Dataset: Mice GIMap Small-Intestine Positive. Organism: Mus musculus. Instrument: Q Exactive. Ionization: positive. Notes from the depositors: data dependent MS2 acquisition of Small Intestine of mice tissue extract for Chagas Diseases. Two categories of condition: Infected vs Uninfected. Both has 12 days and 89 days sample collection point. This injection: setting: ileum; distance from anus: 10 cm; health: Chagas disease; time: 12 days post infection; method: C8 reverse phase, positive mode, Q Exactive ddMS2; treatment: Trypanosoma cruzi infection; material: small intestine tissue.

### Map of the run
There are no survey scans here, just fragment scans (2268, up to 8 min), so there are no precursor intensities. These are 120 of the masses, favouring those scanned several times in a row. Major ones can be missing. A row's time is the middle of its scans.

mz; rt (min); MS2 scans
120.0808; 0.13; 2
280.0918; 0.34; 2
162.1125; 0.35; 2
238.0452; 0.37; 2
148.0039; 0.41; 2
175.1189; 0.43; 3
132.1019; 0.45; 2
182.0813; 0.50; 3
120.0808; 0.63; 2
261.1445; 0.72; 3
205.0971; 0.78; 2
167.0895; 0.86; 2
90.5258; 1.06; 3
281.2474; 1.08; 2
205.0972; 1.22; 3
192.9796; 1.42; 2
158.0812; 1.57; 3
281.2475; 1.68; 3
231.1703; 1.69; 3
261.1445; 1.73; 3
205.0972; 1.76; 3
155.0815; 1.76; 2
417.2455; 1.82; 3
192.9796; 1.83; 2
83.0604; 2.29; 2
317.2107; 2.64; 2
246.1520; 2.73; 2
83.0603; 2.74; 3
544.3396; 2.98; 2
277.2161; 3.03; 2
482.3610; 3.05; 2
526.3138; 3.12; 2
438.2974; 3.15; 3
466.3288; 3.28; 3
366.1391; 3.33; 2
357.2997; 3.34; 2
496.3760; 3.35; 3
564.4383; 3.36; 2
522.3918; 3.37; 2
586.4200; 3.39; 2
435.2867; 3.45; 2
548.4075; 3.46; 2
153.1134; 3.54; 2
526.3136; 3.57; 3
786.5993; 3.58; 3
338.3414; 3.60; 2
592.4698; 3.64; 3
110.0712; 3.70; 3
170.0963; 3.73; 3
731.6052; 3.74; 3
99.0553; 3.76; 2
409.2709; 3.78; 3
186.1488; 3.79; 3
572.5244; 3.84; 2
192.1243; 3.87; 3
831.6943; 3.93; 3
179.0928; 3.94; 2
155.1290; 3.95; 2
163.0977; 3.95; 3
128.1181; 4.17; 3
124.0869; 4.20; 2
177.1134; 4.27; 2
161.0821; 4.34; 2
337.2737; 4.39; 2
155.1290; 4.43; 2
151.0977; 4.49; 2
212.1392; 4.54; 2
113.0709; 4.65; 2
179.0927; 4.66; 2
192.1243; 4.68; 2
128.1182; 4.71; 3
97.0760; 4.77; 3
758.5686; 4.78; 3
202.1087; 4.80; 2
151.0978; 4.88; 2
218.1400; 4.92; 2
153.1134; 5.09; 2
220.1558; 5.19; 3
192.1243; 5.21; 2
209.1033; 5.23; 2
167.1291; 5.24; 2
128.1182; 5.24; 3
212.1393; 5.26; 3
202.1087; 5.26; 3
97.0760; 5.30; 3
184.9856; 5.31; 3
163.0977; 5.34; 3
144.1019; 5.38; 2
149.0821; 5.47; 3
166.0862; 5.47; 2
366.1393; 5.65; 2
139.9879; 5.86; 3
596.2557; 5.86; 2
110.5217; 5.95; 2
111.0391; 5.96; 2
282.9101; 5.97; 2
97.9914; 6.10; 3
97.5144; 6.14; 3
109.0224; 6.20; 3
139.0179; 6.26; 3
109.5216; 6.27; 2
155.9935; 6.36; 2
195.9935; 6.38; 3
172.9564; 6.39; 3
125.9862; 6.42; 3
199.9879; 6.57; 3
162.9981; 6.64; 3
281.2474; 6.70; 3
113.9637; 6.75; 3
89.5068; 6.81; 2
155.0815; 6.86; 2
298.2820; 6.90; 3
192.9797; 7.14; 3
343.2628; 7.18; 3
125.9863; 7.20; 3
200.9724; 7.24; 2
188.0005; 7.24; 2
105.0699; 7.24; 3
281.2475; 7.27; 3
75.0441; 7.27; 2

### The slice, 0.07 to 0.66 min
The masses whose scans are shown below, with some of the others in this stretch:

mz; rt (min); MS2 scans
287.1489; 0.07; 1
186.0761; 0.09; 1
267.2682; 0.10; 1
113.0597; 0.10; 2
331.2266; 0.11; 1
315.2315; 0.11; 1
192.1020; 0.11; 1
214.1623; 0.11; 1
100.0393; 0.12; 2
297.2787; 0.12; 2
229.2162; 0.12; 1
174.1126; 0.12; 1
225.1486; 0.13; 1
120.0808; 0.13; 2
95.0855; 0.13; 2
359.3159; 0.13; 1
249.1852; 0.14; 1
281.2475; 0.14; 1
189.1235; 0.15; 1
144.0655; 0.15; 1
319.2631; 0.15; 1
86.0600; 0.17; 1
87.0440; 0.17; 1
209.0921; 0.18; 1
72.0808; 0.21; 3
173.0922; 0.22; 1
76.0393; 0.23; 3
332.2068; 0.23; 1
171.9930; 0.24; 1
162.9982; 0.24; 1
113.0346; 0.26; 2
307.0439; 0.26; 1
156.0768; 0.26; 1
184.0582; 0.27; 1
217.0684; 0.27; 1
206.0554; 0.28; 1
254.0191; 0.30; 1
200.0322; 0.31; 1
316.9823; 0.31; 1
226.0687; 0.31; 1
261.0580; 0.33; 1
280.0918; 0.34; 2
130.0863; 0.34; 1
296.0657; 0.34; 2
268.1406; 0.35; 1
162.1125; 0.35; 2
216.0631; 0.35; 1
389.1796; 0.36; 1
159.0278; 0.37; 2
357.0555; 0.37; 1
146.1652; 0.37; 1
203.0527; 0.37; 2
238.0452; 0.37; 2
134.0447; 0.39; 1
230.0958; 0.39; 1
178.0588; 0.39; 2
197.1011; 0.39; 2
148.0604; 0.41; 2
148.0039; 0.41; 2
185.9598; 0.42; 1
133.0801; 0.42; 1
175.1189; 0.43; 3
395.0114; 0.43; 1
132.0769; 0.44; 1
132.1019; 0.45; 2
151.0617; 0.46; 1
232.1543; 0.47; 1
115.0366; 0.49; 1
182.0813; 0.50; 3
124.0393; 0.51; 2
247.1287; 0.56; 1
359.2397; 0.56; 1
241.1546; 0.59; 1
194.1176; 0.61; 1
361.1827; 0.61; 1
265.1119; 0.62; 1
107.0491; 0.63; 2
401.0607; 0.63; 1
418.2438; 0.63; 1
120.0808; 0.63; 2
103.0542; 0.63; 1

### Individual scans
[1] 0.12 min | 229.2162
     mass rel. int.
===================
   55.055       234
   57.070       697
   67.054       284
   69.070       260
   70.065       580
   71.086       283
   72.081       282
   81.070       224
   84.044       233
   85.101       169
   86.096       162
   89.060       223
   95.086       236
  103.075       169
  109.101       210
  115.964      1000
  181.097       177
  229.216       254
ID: By mass alone: 103.075 C5H11O2+, 89.060 C4H9O2+, 85.101 C6H13+, 71.086 C5H11+, 69.070 C5H9+, 57.070 C4H9+, 55.055 C4H7+. Possible markers: 89.060 (polyethylene glycol unit).

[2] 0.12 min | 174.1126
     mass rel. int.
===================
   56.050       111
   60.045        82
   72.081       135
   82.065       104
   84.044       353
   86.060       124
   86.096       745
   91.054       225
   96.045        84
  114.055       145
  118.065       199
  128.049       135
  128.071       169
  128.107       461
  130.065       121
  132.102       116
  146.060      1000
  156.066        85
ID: C8H16NO3+; most likely C8H15NO3 as [M+H]+. No structure assigned. Likely class: Carboxylic acids and derivatives.
Assigned peaks: 132.102 = C6H14NO2+ loss of C2H2O; 128.107 = C7H14NO+ loss of CH2O2; 128.071 = C6H10NO2+ loss of C2H6O; 114.055 = C5H8NO2+ loss of C3H8O; 96.045 = C5H6NO+; 91.054 = C7H7+; 86.096 = C5H12N+ loss of C3H4O3; 86.060 = C4H8NO+ loss of C4H8O2; 84.044 = C4H6NO+ loss of C4H10O2; 82.065 = C5H8N+ loss of C3H8O3; 72.081 = C4H10N+; 60.045 = C2H6NO+; 56.050 = C3H6N+
Structure candidates for C8H15NO3 [M+H]+, most likely first: 0.36 N-acetyl-l-leucine, CC(=O)NC(CC(C)C)C(=O)O; 0.07 N-Acetyl-allo-isoleucine, CCC(C)C(NC(C)=O)C(=O)O; 0.04 N-acetyl-d-norleucine, CCCCC(NC(C)=O)C(=O)O; 0.53 something else

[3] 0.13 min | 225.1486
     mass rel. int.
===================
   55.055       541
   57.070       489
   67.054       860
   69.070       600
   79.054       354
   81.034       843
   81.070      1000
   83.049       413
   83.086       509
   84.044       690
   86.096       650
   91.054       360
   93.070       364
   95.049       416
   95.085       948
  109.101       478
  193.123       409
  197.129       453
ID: Precursor loses CH4O to 193.123. By mass alone: 109.101 C8H13+, 95.085 C7H11+, 95.049 C6H7O+, 93.070 C7H9+, 91.054 C7H7+, 86.096 C5H12N+, 83.086 C6H11+, 83.049 C5H7O+, 81.070 C6H9+, 81.034 C5H5O+, 79.054 C6H7+, 69.070 C5H9+, 67.054 C5H7+, 57.070 C4H9+, 55.055 C4H7+. Possible markers: 91.054 (benzyl or tropylium), 86.096 (leucine or isoleucine immonium).

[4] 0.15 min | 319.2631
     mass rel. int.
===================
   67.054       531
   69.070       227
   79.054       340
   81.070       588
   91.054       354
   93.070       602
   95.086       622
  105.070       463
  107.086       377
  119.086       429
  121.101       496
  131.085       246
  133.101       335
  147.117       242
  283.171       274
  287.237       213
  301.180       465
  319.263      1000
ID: A weak lead: FA 20:3;O methyl ester, C21H36O3, [M+H-H2O]+.
Assigned peaks: 319.263 = C21H35O2+ precursor; 287.237 = C20H31O+ loss of CH4O; 147.117 = C11H15+; 133.101 = C10H13+; 131.085 = C10H11+; 121.101 = C9H13+; 119.086 = C9H11+; 107.086 = C8H11+; 105.070 = C8H9+; 95.086 = C7H11+; 93.070 = C7H9+; 91.054 = C7H7+; 81.070 = C6H9+; 79.054 = C6H7+; 69.070 = C5H9+; 67.054 = C5H7+

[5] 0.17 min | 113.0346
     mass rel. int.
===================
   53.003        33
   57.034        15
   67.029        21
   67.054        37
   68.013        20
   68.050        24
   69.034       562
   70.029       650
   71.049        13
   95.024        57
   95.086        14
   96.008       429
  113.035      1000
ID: [M+H]+ of C4H4N2O2; a weak lead is Uracil, O=c1cc[nH]c(=O)[nH]1 or something close to it. Likely class: Diazines.
Assigned peaks: 113.035 = C4H5N2O2+ precursor; 96.008 = C4H2NO2+ loss of NH3; 95.024 = C4H3N2O+ loss of H2O; 70.029 = C3H4NO+ loss of HNCO; 53.003 = C3HO+ loss of CH4N2O
Structure candidates for C4H4N2O2 [M+H]+, most likely first: 0.40 Uracil, O=c1cc[nH]c(=O)[nH]1; 0.60 something else

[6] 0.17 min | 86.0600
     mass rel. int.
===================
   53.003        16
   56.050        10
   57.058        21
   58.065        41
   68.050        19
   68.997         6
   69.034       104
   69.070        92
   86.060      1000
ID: C4H8NO+; most likely C4H7NO as [M+H]+. No structure assigned.
Assigned peaks: 86.060 = C4H8NO+ precursor; 69.034 = C4H5O+ loss of NH3; 68.050 = C4H6N+ loss of H2O; 58.065 = C3H8N+ loss of CO; 56.050 = C3H6N+ loss of CH2O
Structure candidates, most likely first: 0.06 2-Pyrrolidinone, OC1=NCCC1 as [M+H]+; 0.04 gamma-Aminobutyric acid, NCCCC(=O)O as [M+H-H2O]+; 0.90 something else

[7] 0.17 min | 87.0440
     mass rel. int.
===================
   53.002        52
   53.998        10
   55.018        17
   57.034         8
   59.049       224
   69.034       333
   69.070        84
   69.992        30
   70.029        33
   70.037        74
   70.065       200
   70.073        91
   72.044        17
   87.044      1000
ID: Precursor loses H2O to 69.034, CO to 59.049. By mass alone: 69.034 C4H5O+, 59.049 C3H7O+, 55.018 C3H3O+.

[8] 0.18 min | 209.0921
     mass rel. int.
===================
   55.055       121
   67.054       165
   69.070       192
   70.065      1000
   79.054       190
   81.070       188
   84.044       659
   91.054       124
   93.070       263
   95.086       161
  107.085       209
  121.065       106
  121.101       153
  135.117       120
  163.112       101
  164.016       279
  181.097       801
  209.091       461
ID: Best ion formula, uncertain: C10H13N2O3+.
Assigned peaks: 209.091 = C10H13N2O3+ precursor; 181.097 = C9H13N2O2+ loss of CO; 121.101 = C9H13+ loss of CN2O3; 121.065 = C8H9O+ loss of C2H4N2O2; 107.085 = C8H11+; 95.086 = C7H11+; 93.070 = C7H9+; 91.054 = C7H7+; 84.044 = C4H6NO+; 81.070 = C6H9+; 79.054 = C6H7+; 70.065 = C4H8N+; 69.070 = C5H9+; 67.054 = C5H7+; 55.055 = C4H7+
Structure candidates, most likely first: 0.39 Cyclo(Pro-Glu), O=C(O)CCC1NC(=O)C2CCCN2C1=O as [M+H-H2O]+; 0.07 1,7-diazatricyclo[7.3.0.03,7]dodecane-2,6,8-trione, O=C1C2CCC(=O)N2C(=O)C2CCCN12 as [M+H]+; 0.04 PyroGlu-Pro, O=C1CCC(C(=O)N2CCCC2C(=O)O)N1 as [M+H-H2O]+; 0.50 something else

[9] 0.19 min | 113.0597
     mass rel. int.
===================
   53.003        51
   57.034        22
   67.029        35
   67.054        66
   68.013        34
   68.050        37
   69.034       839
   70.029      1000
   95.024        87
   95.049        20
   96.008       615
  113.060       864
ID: Ion formula C6H9O2+; adduct and structure open.

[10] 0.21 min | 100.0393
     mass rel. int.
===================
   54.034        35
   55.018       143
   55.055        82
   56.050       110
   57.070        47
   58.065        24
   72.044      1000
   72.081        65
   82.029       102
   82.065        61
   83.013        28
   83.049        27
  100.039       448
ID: Tentatively Succinimide, O=C1CCC(=O)N1 (C4H5NO2, [M+H]+).
Assigned peaks: 100.039 = C4H6NO2+ precursor; 82.029 = C4H4NO+ loss of H2O; 72.044 = C3H6NO+ loss of CO; 56.050 = C3H6N+ loss of CO2; 55.018 = C3H3O+ loss of CH3NO
Structure candidates for C4H5NO2 [M+H]+, most likely first: 0.56 Succinimide, O=C1CCC(=O)N1; 0.12 5-iminooxolan-2-one, N=C1CCC(=O)O1; 0.32 something else

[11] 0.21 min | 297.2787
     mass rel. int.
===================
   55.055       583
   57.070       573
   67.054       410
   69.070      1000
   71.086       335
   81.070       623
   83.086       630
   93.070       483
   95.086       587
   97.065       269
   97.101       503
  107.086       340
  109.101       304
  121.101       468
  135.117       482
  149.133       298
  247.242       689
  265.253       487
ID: A weak lead: FA 18:1 methyl ester, C19H36O2, [M+H]+.
Assigned peaks: 265.253 = C18H33O+ loss of CH4O; 247.242 = C18H31+; 149.133 = C11H17+; 135.117 = C10H15+; 121.101 = C9H13+; 109.101 = C8H13+; 107.086 = C8H11+; 97.101 = C7H13+; 97.065 = C6H9O+; 95.086 = C7H11+; 93.070 = C7H9+; 83.086 = C6H11+; 81.070 = C6H9+; 71.086 = C5H11+; 69.070 = C5H9+; 67.054 = C5H7+; 57.070 = C4H9+; 55.055 = C4H7+

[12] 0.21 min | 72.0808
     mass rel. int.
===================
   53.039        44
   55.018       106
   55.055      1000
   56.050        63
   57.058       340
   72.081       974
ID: C4H10N+; most likely C4H9N as [M+H]+. No structure assigned.
Assigned peaks: 72.081 = C4H10N+ precursor; 56.050 = C3H6N+ loss of CH4; 55.055 = C4H7+ loss of NH3
Structure candidates, most likely first: 0.24 Pyrrolidine, C1CCNC1 as [M+H]+; 0.05 1-amino-2-methylpropan-2-ol, CC(C)(O)CN as [M+H-H2O]+; 0.71 something else

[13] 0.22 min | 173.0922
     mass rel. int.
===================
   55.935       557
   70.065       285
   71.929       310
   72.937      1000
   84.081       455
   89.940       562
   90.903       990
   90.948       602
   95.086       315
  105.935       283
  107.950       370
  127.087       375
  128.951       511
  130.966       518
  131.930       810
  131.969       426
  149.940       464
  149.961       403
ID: Ion formula C7H13N2O3+; adduct and structure open. This scan alone may not settle the call. Some main peaks are unassigned, so the spectrum may be mixed.

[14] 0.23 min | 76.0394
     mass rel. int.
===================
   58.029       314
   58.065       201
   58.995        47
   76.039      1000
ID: C2H6NO2+; most likely C2H5NO2 as [M+H]+. No structure assigned. Likely class: Carboxylic acids and derivatives.
Assigned peaks: 76.039 = C2H6NO2+ precursor; 58.029 = C2H4NO+ loss of H2O
Structure candidates for C2H5NO2 [M+H]+, most likely first: 0.44 Glycine, NCC(=O)O; 0.03 2-hydroxyacetamide, NC(=O)CO; 0.53 something else

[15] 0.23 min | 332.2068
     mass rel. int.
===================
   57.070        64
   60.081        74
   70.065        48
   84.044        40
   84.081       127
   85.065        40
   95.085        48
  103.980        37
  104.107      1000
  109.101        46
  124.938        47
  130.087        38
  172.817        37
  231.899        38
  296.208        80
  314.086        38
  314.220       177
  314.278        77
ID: By mass alone: 104.107 C5H14NO+, 84.081 C5H10N+, 60.081 C3H10N+, 57.070 C4H9+. Possible markers: 104.107 (choline). Ranked ion formulas (unconfirmed): C16H30NO6+ 0.35.

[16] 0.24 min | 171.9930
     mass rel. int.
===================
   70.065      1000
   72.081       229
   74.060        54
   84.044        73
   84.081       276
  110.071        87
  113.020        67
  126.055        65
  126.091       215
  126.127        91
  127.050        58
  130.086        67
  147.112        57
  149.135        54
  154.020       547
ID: Likely iron adduct ion: FeC4H8N2O2+. This scan alone may not settle the call.

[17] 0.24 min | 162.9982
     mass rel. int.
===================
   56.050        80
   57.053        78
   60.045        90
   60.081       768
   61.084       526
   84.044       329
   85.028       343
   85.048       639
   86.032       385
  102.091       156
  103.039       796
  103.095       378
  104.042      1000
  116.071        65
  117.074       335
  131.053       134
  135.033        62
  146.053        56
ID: Not annotated.

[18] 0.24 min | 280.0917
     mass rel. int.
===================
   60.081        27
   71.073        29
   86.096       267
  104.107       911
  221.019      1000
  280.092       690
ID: Glycero-3-phosphocholine, C8H20NO6P, [M+Na]+, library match (level 2). SMILES C[N+](C)(C)CCOP(=O)([O-])OCC(O)CO. Compound class: Lipids and lipid-like molecules > Glycerophospholipids.
Assigned peaks: 280.092 = C8H20NNaO6P+ precursor; 221.019 = C5H11NaO6P+ loss of C3H9N; 104.107 = C5H14NO+ choline; 86.096 = C5H12N+; 60.081 = C3H10N+ protonated trimethylamine

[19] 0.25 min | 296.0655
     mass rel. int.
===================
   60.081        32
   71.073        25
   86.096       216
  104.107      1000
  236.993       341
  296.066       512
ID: Elutes with scan 18, and the two masses fit one molecule, C8H20NO6P, as [M+Na]+ there and [M+K]+ here. Likely Glycero-3-phosphocholine, C[N+](C)(C)CCOP(=O)([O-])OCC(O)CO (C8H20NO6P, [M+K]+). Likely class: Glycerophospholipids.
Assigned peaks: 296.066 = C8H20KNO6P+ precursor; 236.993 = C5H11KO6P+ loss of C3H9N; 104.107 = C5H14NO+ choline; 86.096 = C5H12N+
Structure candidates for C8H20NO6P [M+K]+, most likely first: 0.87 Glycero-3-phosphocholine, C[N+](C)(C)CCOP(=O)([O-])OCC(O)CO; 0.13 something else

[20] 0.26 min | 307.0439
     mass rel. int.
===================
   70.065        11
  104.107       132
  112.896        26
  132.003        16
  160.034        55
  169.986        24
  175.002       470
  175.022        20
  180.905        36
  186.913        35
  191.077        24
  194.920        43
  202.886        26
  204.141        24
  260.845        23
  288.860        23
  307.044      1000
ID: Precursor loses C5H8O4 to 175.002. By mass alone: 104.107 C5H14NO+. Possible markers: 104.107 (choline).

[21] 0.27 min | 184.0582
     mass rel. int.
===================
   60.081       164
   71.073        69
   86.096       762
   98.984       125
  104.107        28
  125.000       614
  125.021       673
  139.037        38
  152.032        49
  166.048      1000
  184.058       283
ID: Best ion formula, uncertain: C6H11NNaO4+.
Assigned peaks: 184.058 = C6H11NNaO4+ precursor; 166.048 = C6H9NNaO3+ loss of H2O; 152.032 = C5H7NNaO3+ loss of CH4O; 125.021 = C4H6NaO3+ loss of C2H5NO; 60.081 = C3H10N+
Structure candidates for C6H11NO4 [M+Na]+, most likely first: 0.34 Glutamic acid gamma methyl ester, COC(=O)CCC(N)C(=O)O; 0.66 something else

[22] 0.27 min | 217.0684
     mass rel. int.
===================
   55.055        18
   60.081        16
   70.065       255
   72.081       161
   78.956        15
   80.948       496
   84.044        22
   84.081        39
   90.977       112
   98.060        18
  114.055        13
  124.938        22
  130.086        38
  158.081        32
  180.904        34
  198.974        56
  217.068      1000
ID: By mass alone: 70.065 C4H8N+. Possible markers: 70.065 (proline immonium).

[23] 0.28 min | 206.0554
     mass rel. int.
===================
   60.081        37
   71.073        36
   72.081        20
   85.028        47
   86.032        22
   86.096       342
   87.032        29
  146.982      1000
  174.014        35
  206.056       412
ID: Likely Phosphocholine, C[N+](C)(C)CCOP(=O)([O-])O (C5H14NO4P, [M+Na]+). Likely class: Organic phosphoric acids and derivatives.
Assigned peaks: 206.056 = C5H14NNaO4P+ precursor; 146.982 = C2H5NaO4P+ loss of C3H9N; 86.096 = C5H12N+
Structure candidates for C5H14NO4P [M+Na]+, most likely first: 0.90 Phosphocholine, C[N+](C)(C)CCOP(=O)([O-])O; 0.10 something else

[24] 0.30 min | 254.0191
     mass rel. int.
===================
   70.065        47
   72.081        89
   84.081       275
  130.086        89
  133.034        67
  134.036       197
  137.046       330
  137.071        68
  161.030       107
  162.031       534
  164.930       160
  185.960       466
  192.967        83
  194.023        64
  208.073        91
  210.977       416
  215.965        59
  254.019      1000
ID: Likely glycerol-3-phosphoethanolamine, NCCOP(=O)(O)OCC(O)CO (C5H14NO6P, [M+K]+). Another ion of the same compound would help confirm this.
Assigned peaks: 254.019 = C5H14KNO6P+ precursor; 210.977 = C3H9KO6P+ loss of C2H5N; 192.967 = C3H7KO5P+ loss of C2H7NO; 162.031 = C5H9NO3P+; 84.081 = C5H10N+; 72.081 = C4H10N+; 70.065 = C4H8N+

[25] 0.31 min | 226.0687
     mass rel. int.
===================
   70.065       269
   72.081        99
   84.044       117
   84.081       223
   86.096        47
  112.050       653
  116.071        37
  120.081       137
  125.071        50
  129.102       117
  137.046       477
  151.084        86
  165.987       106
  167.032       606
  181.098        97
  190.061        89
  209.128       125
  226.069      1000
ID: Ion formula C8H13NNaO5+; adduct and structure open. Another ion of the same compound would help confirm this.
Assigned peaks: 226.069 = C8H13NNaO5+ precursor; 167.032 = C6H8NaO4+ loss of C2H5NO; 116.071 = C5H10NO2+; 86.096 = C5H12N+; 84.081 = C5H10N+; 84.044 = C4H6NO+; 72.081 = C4H10N+; 70.065 = C4H8N+

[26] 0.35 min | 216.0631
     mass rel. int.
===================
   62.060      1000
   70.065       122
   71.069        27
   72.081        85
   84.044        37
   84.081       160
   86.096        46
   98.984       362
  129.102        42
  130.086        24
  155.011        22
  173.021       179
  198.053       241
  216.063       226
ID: Elutes with scan 24, and together they fit one molecule, C5H14NO6P, as [M+K]+ there and [M+H]+ here. glycerol-3-phosphoethanolamine, NCCOP(=O)(O)OCC(O)CO; C5H14NO6P, [M+H]+. No standard was run.
Assigned peaks: 216.063 = C5H15NO6P+ precursor; 198.053 = C5H13NO5P+ loss of H2O; 173.021 = C3H10O6P+ loss of C2H5N; 98.984 = H4O4P+; 86.096 = C5H12N+; 84.081 = C5H10N+; 72.081 = C4H10N+; 70.065 = C4H8N+; 62.060 = C2H8NO+
Structure candidates for C5H14NO6P [M+H]+, most likely first: 0.91 glycerol-3-phosphoethanolamine, NCCOP(=O)(O)OCC(O)CO; 0.09 something else

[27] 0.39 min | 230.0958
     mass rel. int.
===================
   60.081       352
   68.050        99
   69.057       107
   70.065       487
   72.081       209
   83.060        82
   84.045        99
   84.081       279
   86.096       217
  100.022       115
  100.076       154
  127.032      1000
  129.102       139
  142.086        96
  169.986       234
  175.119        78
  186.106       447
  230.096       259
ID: Ion formula C9H16N3O2S+; adduct and structure open. Likely class: Carboxylic acids and derivatives.
Assigned peaks: 230.096 = C9H16N3O2S+ precursor; 186.106 = C8H16N3S+ loss of CO2; 142.086 = C7H12NO2+ loss of C2H4N2S; 129.102 = C6H13N2O+; 127.032 = C5H7N2S+; 100.076 = C5H10NO+; 100.022 = C4H6NS+; 86.096 = C5H12N+; 84.081 = C5H10N+; 84.045 = C4H6NO+; 83.060 = C4H7N2+; 72.081 = C4H10N+; 70.065 = C4H8N+; 68.050 = C4H6N+; 60.081 = C3H10N+

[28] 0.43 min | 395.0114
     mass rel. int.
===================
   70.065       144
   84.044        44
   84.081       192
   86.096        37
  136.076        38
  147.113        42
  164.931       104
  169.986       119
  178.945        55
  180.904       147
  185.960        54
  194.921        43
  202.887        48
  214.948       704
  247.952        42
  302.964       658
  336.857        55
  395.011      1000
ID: Precursor loses C6H12O6 to 214.948. By mass alone: 147.113 C6H15N2O2+, 136.076 C8H10NO+, 86.096 C5H12N+, 84.081 C5H10N+, 84.044 C4H6NO+, 70.065 C4H8N+. Possible markers: 84.081 (lysine or pipecolate immonium), 70.065 (proline immonium).

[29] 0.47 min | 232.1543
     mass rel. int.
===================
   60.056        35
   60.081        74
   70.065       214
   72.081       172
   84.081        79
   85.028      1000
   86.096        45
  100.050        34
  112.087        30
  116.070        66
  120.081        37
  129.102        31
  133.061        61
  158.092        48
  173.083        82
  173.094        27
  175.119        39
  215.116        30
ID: Ion formula C11H22NO4+; adduct and structure open.
Assigned peaks: 116.070 = C5H10NO2+; 86.096 = C5H12N+; 85.028 = C4H5O2+; 84.081 = C5H10N+; 72.081 = C4H10N+; 70.065 = C4H8N+; 60.081 = C3H10N+

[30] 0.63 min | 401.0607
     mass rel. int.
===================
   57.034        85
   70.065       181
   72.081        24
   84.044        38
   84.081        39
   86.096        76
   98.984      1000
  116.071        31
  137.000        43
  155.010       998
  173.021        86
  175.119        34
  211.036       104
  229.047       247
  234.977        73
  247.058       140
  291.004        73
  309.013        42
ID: By mass alone: 86.096 C5H12N+, 70.065 C4H8N+, 57.034 C3H5O+. Possible markers: 70.065 (proline immonium).

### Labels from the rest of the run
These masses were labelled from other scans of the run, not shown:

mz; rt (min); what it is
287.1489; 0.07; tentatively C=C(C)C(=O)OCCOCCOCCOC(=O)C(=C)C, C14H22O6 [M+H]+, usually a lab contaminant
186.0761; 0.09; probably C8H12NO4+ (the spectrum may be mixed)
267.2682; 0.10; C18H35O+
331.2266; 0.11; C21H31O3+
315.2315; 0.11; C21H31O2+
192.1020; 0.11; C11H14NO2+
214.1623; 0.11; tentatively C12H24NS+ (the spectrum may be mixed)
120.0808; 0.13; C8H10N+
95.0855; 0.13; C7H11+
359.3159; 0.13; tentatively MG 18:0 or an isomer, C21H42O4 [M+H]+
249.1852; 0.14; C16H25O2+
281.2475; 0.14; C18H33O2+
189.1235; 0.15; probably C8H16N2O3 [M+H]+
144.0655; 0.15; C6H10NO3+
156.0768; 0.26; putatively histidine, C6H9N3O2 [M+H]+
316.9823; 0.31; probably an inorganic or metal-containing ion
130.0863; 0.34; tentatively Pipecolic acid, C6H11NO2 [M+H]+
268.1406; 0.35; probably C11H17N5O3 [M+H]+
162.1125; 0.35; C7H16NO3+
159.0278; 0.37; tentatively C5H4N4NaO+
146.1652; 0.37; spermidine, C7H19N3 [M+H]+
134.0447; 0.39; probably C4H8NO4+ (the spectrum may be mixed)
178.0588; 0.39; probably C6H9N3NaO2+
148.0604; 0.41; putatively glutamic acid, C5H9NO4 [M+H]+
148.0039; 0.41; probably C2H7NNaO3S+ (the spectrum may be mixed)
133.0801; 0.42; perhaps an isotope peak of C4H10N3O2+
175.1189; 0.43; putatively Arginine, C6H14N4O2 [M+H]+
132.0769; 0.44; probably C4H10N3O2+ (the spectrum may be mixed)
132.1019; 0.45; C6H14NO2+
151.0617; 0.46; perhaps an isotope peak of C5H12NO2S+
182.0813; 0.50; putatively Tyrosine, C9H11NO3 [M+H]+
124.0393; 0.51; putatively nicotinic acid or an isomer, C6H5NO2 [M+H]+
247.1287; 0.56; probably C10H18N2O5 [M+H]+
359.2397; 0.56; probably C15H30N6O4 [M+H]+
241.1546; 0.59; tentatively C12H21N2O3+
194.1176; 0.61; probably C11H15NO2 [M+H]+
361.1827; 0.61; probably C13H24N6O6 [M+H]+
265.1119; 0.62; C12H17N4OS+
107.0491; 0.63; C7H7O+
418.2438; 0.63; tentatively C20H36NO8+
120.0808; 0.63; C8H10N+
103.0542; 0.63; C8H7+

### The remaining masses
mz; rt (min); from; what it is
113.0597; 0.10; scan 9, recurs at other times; probably C6H9O2+ (perhaps background, or a peak's tail)
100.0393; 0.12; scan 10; tentatively Succinimide, C4H5NO2 [M+H]+
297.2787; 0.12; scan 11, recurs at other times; tentatively FA 18:1 methyl ester, C19H36O2 [M+H]+ (perhaps background, or a peak's tail)
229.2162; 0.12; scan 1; unlabelled
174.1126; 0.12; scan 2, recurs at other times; probably C8H15NO3 [M+H]+ (perhaps background, or a peak's tail)
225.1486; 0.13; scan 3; unlabelled
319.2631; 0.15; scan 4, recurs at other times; tentatively FA 20:3;O methyl ester, C21H36O3 [M+H-H2O]+ (perhaps background, or a peak's tail)
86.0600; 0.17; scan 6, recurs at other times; probably C4H7NO [M+H]+ (perhaps background, or a peak's tail)
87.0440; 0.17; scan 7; unlabelled
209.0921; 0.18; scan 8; tentatively C10H13N2O3+
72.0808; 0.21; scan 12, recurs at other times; probably C4H9N [M+H]+ (perhaps background, or a peak's tail)
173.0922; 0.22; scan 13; probably C7H13N2O3+ (the spectrum may be mixed)
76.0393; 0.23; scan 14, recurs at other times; probably C2H5NO2 [M+H]+ (perhaps background, or a peak's tail)
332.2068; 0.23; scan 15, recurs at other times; unlabelled (perhaps background, or a peak's tail)
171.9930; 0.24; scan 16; probably an iron adduct ion
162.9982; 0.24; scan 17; unlabelled
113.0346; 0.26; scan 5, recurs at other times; tentatively Uracil or an isomer, C4H4N2O2 [M+H]+ (perhaps background, or a peak's tail)
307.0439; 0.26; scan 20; unlabelled
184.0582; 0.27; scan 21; tentatively C6H11NNaO4+
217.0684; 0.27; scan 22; unlabelled
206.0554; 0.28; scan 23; likely Phosphocholine, C5H14NO4P [M+Na]+
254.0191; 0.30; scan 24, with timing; probably [M+K]+ of the molecule that gives 216.0631 (glycerol-3-phosphoethanolamine)
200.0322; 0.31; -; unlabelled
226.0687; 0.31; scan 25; probably C8H13NNaO5+
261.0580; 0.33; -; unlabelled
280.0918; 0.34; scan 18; putatively Glycero-3-phosphocholine, C8H20NO6P [M+Na]+
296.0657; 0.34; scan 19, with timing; probably [M+K]+ of the molecule that gives 280.0918 (putatively Glycero-3-phosphocholine)
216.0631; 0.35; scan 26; glycerol-3-phosphoethanolamine, C5H14NO6P [M+H]+
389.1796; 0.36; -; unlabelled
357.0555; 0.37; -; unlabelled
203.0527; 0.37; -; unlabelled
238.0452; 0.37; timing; probably [M+Na]+ of the molecule that gives 216.0631 (glycerol-3-phosphoethanolamine)
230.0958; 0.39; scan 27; C9H16N3O2S+
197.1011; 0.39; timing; probably [M+Na]+ of the molecule that gives 175.1189 (putatively Arginine)
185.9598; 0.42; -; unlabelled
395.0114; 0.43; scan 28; unlabelled
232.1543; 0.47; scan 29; C11H22NO4+
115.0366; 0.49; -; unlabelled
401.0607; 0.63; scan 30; unlabelled

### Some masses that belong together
- At 0.34 min, 2 masses probably come from one molecule, putatively Glycero-3-phosphocholine (C8H20NO6P): 280.0918 [M+Na]+ and 296.0657 [M+K]+.
- At 0.35 min, 3 masses probably come from one molecule, glycerol-3-phosphoethanolamine (C5H14NO6P): 216.0631 [M+H]+, 238.0452 [M+Na]+ and 254.0191 [M+K]+.
- At 0.43 min, 2 masses probably come from one molecule, putatively Arginine (C6H14N4O2): 175.1189 [M+H]+ and 197.1011 [M+Na]+.